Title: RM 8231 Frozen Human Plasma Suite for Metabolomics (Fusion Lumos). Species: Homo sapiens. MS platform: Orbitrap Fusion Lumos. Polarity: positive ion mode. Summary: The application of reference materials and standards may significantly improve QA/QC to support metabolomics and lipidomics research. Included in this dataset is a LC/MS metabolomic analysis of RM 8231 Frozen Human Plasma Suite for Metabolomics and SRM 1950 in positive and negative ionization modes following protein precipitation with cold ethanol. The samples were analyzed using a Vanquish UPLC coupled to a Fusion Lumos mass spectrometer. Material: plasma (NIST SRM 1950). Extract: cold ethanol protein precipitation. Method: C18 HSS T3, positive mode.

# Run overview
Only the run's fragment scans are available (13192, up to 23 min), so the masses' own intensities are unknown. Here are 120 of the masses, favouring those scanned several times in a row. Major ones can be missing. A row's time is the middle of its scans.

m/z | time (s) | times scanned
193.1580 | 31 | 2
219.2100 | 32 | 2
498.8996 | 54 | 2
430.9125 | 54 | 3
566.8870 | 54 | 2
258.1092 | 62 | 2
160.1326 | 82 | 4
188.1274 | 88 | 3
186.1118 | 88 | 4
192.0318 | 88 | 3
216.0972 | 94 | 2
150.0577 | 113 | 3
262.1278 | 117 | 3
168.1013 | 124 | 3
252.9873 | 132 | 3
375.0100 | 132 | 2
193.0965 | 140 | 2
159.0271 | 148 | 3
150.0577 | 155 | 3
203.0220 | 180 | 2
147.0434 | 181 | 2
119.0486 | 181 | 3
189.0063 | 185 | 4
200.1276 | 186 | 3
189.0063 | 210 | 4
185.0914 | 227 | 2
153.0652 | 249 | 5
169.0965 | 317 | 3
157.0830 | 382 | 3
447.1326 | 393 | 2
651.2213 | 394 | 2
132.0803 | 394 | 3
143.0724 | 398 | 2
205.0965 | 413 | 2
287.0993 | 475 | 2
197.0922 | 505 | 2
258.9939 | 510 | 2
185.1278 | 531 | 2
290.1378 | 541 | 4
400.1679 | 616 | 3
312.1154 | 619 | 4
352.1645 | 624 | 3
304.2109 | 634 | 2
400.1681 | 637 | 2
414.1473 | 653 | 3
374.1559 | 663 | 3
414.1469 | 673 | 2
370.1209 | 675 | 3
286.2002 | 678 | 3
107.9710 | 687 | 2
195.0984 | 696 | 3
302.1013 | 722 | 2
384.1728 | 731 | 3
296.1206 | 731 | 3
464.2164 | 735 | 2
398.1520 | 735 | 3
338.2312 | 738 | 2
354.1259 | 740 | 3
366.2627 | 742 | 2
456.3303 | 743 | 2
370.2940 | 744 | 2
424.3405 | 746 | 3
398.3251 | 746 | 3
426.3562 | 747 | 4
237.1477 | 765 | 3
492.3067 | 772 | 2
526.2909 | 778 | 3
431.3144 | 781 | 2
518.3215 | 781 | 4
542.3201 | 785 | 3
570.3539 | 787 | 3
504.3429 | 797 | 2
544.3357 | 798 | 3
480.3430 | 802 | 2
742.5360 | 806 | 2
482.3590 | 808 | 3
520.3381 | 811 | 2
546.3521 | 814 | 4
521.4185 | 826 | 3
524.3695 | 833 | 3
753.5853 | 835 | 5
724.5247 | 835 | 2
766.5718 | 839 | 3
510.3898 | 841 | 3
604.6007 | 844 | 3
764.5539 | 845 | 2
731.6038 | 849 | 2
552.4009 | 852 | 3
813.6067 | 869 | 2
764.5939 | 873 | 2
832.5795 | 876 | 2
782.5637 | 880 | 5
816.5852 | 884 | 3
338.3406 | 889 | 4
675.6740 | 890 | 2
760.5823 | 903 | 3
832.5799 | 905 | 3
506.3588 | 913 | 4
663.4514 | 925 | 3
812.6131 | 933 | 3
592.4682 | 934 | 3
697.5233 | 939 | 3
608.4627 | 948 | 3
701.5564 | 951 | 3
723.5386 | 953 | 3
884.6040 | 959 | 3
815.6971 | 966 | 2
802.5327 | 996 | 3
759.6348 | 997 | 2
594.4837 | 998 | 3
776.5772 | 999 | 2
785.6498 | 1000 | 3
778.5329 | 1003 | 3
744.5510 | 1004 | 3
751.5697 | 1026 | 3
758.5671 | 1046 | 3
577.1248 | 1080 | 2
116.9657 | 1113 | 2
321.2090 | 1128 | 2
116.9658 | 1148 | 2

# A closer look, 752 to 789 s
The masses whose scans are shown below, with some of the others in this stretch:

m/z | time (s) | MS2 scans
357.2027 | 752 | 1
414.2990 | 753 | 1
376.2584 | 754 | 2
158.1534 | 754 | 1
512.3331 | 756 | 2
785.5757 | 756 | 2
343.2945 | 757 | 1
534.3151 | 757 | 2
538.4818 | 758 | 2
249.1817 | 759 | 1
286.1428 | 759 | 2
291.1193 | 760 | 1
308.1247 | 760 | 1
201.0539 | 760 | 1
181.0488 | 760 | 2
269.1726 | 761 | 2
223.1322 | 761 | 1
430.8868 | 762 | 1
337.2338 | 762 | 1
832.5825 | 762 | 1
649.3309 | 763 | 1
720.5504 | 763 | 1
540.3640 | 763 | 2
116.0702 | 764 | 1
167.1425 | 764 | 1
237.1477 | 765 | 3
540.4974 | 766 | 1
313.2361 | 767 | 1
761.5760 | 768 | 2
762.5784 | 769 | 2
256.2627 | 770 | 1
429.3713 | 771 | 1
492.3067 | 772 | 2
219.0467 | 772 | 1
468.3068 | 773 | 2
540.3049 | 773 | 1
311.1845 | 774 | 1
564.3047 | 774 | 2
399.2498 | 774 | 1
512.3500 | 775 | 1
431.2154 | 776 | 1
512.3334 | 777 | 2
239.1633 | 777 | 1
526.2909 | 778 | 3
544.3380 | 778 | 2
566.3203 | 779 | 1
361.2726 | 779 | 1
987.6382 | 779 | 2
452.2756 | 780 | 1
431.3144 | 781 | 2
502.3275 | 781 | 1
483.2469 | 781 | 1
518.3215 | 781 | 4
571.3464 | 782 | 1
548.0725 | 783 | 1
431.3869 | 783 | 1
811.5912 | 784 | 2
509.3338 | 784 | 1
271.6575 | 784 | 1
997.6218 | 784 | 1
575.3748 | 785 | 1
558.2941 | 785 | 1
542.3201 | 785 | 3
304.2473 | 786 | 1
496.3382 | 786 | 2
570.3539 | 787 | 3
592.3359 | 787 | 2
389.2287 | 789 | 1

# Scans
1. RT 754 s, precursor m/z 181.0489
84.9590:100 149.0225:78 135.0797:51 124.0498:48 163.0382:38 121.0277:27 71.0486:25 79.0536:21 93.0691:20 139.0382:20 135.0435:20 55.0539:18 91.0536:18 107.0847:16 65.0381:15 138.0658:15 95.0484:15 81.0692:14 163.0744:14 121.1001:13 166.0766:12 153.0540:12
C9H9O4+; most likely C9H8O4 as [M+H]+. No structure assigned.

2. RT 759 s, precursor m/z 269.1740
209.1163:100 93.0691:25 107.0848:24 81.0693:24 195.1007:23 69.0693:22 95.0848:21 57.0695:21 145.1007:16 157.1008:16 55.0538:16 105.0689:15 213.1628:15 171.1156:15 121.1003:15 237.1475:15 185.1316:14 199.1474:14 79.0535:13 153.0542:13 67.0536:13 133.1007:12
C15H25O4+; most likely C15H24O4 as [M+H]+. No structure assigned. Estimated probability 0.82.
Peaks: m/z 237.1475 C14H21O3+ | m/z 209.1163 C12H17O3+ | m/z 195.1007 C11H15O3+ | m/z 185.1316 C14H17+ | m/z 171.1156 C13H15+ | m/z 157.1008 C12H13+ | m/z 153.0542 C8H9O3+ | m/z 145.1007 C11H13+ | m/z 133.1007 C10H13+ | m/z 121.1003 C9H13+ | m/z 107.0848 C8H11+ | m/z 105.0689 C8H9+ | m/z 95.0848 C7H11+ | m/z 93.0691 C7H9+ | m/z 81.0693 C6H9+ | m/z 79.0535 C6H7+ | m/z 69.0693 C5H9+ | m/z 67.0536 C5H7+ | m/z 57.0695 C4H9+ | m/z 55.0538 C4H7+

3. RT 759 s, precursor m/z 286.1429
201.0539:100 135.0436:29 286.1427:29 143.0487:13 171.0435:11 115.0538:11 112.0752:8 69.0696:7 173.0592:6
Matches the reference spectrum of Piperine. Formula C17H19NO3, ion [M+H]+, structure c12ccc(C=CC=CC(=O)N3CCCCC3)cc1OCO2. A positional isomer or stereoisomer could give the same spectrum. Class: Alkaloids and derivatives.
Peaks: m/z 286.1427 precursor | m/z 201.0539 C12H9O3+ (*C(=O)C=CC=Cc1ccc2c(c1)OCO2) | m/z 173.0592 C11H9O2+ (*C=CC=Cc1ccc2c(c1)OCO2) | m/z 171.0435 C11H7O2+ | m/z 143.0487 C10H7O+ | m/z 135.0436 C8H7O2+ | m/z 115.0538 C9H7+ | m/z 112.0752 C6H10NO+ (*C(=O)N1CCCCC1) | m/z 69.0696 C5H9+

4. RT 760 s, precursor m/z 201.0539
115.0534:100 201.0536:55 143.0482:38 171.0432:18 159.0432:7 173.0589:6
Ion formula C12H9O3+; adduct and structure open. Estimated probability 1.00. Class: Benzodioxoles.
Peaks: m/z 201.0536 precursor | m/z 173.0589 C11H9O2+ | m/z 171.0432 C11H7O2+ | m/z 159.0432 C10H7O2+ | m/z 143.0482 C10H7O+ | m/z 115.0534 C9H7+

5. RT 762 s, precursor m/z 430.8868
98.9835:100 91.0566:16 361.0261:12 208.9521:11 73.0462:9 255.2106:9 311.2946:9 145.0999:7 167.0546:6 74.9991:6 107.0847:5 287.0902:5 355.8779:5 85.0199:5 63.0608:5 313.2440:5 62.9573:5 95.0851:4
Low-mass fragments fit 145.0999 C11H13+, 107.0847 C8H11+. Formula: undetermined. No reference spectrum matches.

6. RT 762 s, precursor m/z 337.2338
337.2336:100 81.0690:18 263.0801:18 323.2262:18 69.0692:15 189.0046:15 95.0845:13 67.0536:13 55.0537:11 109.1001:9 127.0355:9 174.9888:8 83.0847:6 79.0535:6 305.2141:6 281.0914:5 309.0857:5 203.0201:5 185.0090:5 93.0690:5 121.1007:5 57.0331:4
Ion formula probably C20H33O4+. Estimated probability 0.77.
Peaks: m/z 337.2336 precursor | m/z 121.1007 C9H13+ | m/z 109.1001 C8H13+ | m/z 95.0845 C7H11+ | m/z 93.0690 C7H9+ | m/z 83.0847 C6H11+ | m/z 81.0690 C6H9+ | m/z 79.0535 C6H7+ | m/z 69.0692 C5H9+ | m/z 67.0536 C5H7+ | m/z 57.0331 C3H5O+ | m/z 55.0537 C4H7+

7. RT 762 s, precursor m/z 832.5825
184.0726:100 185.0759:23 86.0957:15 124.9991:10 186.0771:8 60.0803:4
Level 3: PC 40:7 | C48H82NO8P | [M+H]+.
Peaks: m/z 184.0726 C5H15NO4P+ | m/z 124.9991 C2H6O4P+ | m/z 86.0957 C5H12N+ | m/z 60.0803 C3H10N+

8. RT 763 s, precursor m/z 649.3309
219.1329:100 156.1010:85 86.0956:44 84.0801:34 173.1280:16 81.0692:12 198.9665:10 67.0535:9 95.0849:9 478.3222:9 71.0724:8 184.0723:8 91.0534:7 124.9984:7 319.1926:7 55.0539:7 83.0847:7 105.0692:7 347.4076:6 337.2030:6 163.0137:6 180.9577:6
Low-mass fragments fit 156.1010 C8H14NO2+, 105.0692 C8H9+, 95.0849 C7H11+, 91.0534 C7H7+, 86.0956 C5H12N+, 84.0801 C5H10N+, 83.0847 C6H11+, 81.0692 C6H9+, 67.0535 C5H7+, 55.0539 C4H7+. Commonly read as 84.0801 (lysine or pipecolate immonium), though other structures fit. Formula: undetermined. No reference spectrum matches.

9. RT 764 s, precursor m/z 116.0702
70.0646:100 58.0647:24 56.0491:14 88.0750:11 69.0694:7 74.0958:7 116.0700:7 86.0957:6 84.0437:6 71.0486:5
Tentatively Proline, O=C(O)C1CCCN1 (C5H9NO2, [M+H]+). Estimated probability 0.69. Class: Carboxylic acids and derivatives.
Peaks: m/z 116.0700 precursor | m/z 88.0750 C4H10NO+ | m/z 84.0437 C4H6NO+ | m/z 71.0486 C4H7O+ | m/z 70.0646 C4H8N+ | m/z 58.0647 C3H8N+ | m/z 56.0491 C3H6N+
Candidates for C5H9NO2 [M+H]+, with the chance of each: Proline, O=C(O)C1CCCN1 (69%) | something else (31%)

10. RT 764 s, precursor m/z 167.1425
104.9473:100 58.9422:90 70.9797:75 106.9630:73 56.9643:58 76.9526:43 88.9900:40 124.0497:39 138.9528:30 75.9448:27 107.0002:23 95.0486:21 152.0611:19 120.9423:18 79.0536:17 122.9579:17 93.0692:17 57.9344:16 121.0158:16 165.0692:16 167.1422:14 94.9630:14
Ion formula probably C11H19O+. This ion alone may not settle the call. Some main peaks are unassigned, so the spectrum may be mixed.

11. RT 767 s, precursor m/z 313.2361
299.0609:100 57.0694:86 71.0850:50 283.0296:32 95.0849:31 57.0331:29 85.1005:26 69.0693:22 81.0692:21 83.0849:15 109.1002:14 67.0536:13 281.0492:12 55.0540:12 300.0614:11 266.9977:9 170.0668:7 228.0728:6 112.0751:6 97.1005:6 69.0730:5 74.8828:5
Low-mass fragments fit 112.0751 C6H10NO+, 109.1002 C8H13+, 97.1005 C7H13+, 95.0849 C7H11+, 85.1005 C6H13+, 83.0849 C6H11+, 81.0692 C6H9+, 71.0850 C5H11+, 69.0693 C5H9+, 67.0536 C5H7+, 57.0694 C4H9+, 57.0331 C3H5O+, 55.0540 C4H7+. Formula: undetermined. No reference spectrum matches.

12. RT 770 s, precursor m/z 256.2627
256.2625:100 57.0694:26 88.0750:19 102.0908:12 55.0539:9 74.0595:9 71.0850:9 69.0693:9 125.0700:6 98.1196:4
C16H33NO, [M+H]+: Palmitamide or an isomer (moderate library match). CCCCCCCCCCCCCCCC(N)=O In shorthand, FA 16:0 amide. Chain isomers are possible. Compound class: Fatty Acyls.
Peaks: m/z 256.2625 precursor | m/z 102.0908 C5H12NO+ | m/z 88.0750 C4H10NO+ | m/z 74.0595 C3H8NO+ | m/z 71.0850 C5H11+ | m/z 69.0693 C5H9+ | m/z 57.0694 C4H9+ | m/z 55.0539 C4H7+

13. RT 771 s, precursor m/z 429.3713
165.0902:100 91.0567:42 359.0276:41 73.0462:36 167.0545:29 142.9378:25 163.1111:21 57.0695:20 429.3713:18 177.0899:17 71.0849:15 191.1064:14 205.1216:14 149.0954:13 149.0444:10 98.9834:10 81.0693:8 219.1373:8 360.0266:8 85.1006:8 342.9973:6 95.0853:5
Ion formula probably C29H49O2+.

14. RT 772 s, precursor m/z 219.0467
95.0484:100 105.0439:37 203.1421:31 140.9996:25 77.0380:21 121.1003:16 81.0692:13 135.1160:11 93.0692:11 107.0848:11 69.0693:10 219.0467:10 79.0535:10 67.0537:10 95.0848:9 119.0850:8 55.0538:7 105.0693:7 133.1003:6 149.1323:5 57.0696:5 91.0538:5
Best structure, with high confidence: Diphenylsulfone, O=S(=O)(c1ccccc1)c1ccccc1 (C12H10O2S, [M+H]+). Estimated probability 0.93. Class: Benzene and substituted derivatives.
Peaks: m/z 219.0467 precursor | m/z 140.9996 C6H5O2S+ (*S(=O)(=O)c1ccccc1) | m/z 119.0850 C9H11+ | m/z 105.0693 C8H9+ | m/z 95.0484 C6H7O+ | m/z 91.0538 C7H7+ | m/z 79.0535 C6H7+ (*c1ccccc1) | m/z 77.0380 C6H5+ phenyl | m/z 67.0537 C5H7+ | m/z 55.0538 C4H7+
Candidates for C12H10O2S [M+H]+, with the chance of each: Diphenylsulfone, O=S(=O)(c1ccccc1)c1ccccc1 (93%) | something else (7%)

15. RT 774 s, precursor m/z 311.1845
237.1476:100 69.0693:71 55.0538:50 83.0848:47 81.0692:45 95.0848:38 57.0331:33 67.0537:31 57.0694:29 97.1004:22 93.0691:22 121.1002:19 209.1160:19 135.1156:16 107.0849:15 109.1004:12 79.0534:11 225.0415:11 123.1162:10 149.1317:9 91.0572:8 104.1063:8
Ion formula probably C17H27O5+. Estimated probability 0.89.
Peaks: m/z 237.1476 C14H21O3+ | m/z 209.1160 C12H17O3+ | m/z 149.1317 C11H17+ | m/z 135.1156 C10H15+ | m/z 123.1162 C9H15+ | m/z 121.1002 C9H13+ | m/z 109.1004 C8H13+ | m/z 107.0849 C8H11+ | m/z 97.1004 C7H13+ | m/z 95.0848 C7H11+ | m/z 93.0691 C7H9+ | m/z 83.0848 C6H11+ | m/z 81.0692 C6H9+ | m/z 79.0534 C6H7+ | m/z 69.0693 C5H9+ | m/z 67.0537 C5H7+ | m/z 57.0694 C4H9+ | m/z 57.0331 C3H5O+ | m/z 55.0538 C4H7+

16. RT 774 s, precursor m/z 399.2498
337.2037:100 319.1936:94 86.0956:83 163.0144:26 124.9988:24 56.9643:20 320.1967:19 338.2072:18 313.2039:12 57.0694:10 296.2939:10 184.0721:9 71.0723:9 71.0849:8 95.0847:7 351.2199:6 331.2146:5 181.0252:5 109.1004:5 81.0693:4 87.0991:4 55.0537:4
Low-mass fragments fit 95.0847 C7H11+, 86.0956 C5H12N+, 71.0849 C5H11+, 57.0694 C4H9+. Formula: undetermined. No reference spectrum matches.

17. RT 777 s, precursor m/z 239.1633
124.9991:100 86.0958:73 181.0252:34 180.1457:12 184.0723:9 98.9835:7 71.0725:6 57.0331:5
Low-mass fragments fit 86.0958 C5H12N+, 57.0331 C3H5O+. Formula: undetermined. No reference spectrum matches.

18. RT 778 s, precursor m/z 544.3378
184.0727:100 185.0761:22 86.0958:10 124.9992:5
A weak lead: LPC 20:4, C28H50NO7P, [M+H]+. Estimated probability 0.53.
Peaks: m/z 184.0727 C5H15NO4P+ | m/z 124.9992 C2H6O4P+ | m/z 86.0958 C5H12N+

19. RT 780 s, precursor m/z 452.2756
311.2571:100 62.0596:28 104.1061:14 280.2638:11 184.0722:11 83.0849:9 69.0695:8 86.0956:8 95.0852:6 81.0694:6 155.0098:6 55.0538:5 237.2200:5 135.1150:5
Ion formula C21H43NO7P+; adduct and structure open.

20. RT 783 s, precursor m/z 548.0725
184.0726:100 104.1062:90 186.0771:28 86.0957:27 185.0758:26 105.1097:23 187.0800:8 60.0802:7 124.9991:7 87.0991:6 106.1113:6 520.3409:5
Low-mass fragments fit 104.1062 C5H14NO+, 86.0957 C5H12N+, 60.0802 C3H10N+. Commonly read as 104.1062 (choline), though other structures fit. Formula: undetermined. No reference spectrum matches.

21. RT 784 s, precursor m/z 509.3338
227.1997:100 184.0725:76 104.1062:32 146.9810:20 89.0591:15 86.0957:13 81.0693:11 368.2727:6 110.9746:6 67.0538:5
Ion formula C24H50N2O7P+; adduct and structure open. This scan alone may not settle the call. Estimated probability 0.93.
Peaks: m/z 227.1997 C14H27O2+ | m/z 184.0725 C5H15NO4P+ | m/z 104.1062 C5H14NO+ | m/z 86.0957 C5H12N+ | m/z 81.0693 C6H9+ | m/z 67.0538 C5H7+
Candidates for C24H49N2O7P [M+H]+, with the chance of each: CCCCCCCCCCCCCCCC(=O)NC(COP(=O)([O-])OCC[N+](C)(C)C)C(=O)O (11%) | something else (89%)

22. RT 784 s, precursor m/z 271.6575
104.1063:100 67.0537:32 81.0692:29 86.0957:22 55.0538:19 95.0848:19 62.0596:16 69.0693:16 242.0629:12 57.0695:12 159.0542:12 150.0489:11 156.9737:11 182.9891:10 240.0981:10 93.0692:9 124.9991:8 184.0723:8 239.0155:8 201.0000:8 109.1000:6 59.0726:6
Low-mass fragments fit 69.0693 C5H9+, 67.0537 C5H7+, 62.0596 C2H8NO+, 57.0695 C4H9+, 55.0538 C4H7+. Formula: undetermined. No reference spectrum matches.

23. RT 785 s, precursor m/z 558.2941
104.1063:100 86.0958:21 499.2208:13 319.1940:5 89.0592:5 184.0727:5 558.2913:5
A weak lead: LPC 18:2, C26H50NO7P, [M+K]+. Estimated probability 0.58.
Peaks: m/z 558.2913 precursor | m/z 104.1063 C5H14NO+ | m/z 86.0958 C5H12N+

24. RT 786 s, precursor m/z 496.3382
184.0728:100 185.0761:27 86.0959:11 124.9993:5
Level 3: LPC 16:0 | C24H50NO7P | [M+H]+.
Peaks: m/z 184.0728 C5H15NO4P+ | m/z 124.9993 C2H6O4P+ | m/z 86.0959 C5H12N+

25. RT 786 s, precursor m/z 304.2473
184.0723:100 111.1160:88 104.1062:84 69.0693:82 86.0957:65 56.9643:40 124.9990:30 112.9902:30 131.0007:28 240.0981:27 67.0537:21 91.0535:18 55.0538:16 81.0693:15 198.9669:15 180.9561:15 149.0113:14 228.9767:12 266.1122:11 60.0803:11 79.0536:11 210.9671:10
Low-mass fragments fit 111.1160 C8H15+, 104.1062 C5H14NO+, 91.0535 C7H7+, 86.0957 C5H12N+, 81.0693 C6H9+, 79.0536 C6H7+, 69.0693 C5H9+, 67.0537 C5H7+, 60.0803 C3H10N+, 55.0538 C4H7+. Commonly read as 104.1062 (choline), 91.0535 (benzyl or tropylium), though other structures fit. Formula: undetermined. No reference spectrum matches.

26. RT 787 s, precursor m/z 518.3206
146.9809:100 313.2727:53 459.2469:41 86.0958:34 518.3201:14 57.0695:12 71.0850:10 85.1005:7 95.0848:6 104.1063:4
Probably LPC 16:0, C24H50NO7P, as [M+Na]+. Estimated probability 0.73.
Peaks: m/z 518.3201 precursor | m/z 146.9809 C2H5NaO4P+ | m/z 104.1063 C5H14NO+ | m/z 95.0848 C7H11+ | m/z 86.0958 C5H12N+ | m/z 85.1005 C6H13+ | m/z 71.0850 C5H11+ | m/z 57.0695 C4H9+

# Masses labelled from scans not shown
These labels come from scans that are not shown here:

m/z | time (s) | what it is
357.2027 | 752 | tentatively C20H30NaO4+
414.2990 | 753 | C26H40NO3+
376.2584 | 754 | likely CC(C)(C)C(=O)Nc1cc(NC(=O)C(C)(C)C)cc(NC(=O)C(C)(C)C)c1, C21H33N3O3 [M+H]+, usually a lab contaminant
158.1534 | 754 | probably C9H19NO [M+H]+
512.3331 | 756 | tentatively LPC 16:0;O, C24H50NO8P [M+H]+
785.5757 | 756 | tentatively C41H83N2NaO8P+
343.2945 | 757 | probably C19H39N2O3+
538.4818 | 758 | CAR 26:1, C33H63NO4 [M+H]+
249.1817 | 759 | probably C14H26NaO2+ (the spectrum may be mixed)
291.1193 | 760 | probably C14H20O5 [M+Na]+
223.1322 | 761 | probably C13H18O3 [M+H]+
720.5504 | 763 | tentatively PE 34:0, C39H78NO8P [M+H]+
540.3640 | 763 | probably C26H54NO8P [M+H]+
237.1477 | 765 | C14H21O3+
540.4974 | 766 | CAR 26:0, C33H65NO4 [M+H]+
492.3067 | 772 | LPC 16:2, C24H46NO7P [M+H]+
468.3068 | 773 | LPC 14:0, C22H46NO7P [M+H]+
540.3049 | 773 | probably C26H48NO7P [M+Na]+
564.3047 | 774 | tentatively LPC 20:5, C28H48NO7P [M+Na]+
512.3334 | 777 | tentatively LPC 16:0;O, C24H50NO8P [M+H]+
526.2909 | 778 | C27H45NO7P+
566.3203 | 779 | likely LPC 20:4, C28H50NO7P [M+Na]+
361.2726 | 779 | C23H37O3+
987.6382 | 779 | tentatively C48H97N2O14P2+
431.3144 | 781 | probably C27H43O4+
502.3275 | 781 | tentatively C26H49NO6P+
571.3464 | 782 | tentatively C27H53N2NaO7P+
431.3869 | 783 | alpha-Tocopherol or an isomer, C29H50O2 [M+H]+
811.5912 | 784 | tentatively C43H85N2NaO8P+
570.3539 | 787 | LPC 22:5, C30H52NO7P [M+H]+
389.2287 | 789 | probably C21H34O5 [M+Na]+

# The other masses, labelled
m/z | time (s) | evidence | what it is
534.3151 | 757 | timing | probably [M+Na]+ of the molecule that gives 512.3331 (tentatively LPC 16:0;O)
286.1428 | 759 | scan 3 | putatively Piperine, C17H19NO3 [M+H]+
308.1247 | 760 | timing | probably [M+Na]+ of the molecule that gives 286.1428 (putatively Piperine)
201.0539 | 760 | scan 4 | C12H9O3+
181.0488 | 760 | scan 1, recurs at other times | probably C9H8O4 [M+H]+ (perhaps background, or a peak's tail)
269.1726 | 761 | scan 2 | probably C15H24O4 [M+H]+
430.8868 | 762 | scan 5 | unassigned
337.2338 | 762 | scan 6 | tentatively C20H33O4+
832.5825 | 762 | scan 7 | PC 40:7, C48H82NO8P [M+H]+
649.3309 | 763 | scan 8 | unassigned
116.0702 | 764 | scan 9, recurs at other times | tentatively Proline, C5H9NO2 [M+H]+ (perhaps background, or a peak's tail)
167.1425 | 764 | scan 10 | tentatively C11H19O+ (the spectrum may be mixed)
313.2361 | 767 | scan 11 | unassigned
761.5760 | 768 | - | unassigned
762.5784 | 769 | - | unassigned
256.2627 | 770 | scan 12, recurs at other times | tentatively Palmitamide or an isomer, C16H33NO [M+H]+, usually a lab contaminant (perhaps background, or a peak's tail)
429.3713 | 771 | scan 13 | tentatively C29H49O2+
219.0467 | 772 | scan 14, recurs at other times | Diphenylsulfone, C12H10O2S [M+H]+, usually a lab contaminant (perhaps background, or a peak's tail)
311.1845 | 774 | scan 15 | tentatively C17H27O5+
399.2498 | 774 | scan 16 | unassigned
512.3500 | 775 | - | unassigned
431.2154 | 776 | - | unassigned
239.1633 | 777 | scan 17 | unassigned
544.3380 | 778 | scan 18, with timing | probably [M+H]+ of the molecule that gives 566.3203 (likely LPC 20:4)
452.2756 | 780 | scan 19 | probably C21H43NO7P+
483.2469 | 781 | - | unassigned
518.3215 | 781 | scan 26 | likely LPC 16:0, C24H50NO7P [M+Na]+
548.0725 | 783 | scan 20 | unassigned
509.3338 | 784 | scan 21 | probably C24H50N2O7P+
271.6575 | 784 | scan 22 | unassigned
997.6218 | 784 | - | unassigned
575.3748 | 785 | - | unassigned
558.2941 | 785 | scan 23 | tentatively LPC 18:2, C26H50NO7P [M+K]+
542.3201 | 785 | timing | probably [M+Na]+ of the molecule that gives 558.2941 (tentatively LPC 18:2)
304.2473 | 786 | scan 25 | unassigned
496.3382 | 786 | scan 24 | LPC 16:0, C24H50NO7P [M+H]+
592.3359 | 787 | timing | probably [M+Na]+ of the molecule that gives 570.3539 (LPC 22:5)

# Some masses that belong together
- At 756 s, 2 masses probably come from one molecule, tentatively LPC 16:0;O (C24H50NO8P): 512.3331 [M+H]+ and 534.3151 [M+Na]+.
- At 759 s, 2 masses probably come from one molecule, putatively Piperine (C17H19NO3): 286.1428 [M+H]+ and 308.1247 [M+Na]+.
- At 779 s, 2 masses probably come from one molecule, likely LPC 20:4 (C28H50NO7P): 566.3203 [M+Na]+ and 544.3380 [M+H]+.
- At 785 s, 2 masses probably come from one molecule, tentatively LPC 18:2 (C26H50NO7P): 558.2941 [M+K]+ and 542.3201 [M+Na]+.
- At 787 s, 2 masses probably come from one molecule, LPC 22:5 (C30H52NO7P): 570.3539 [M+H]+ and 592.3359 [M+Na]+.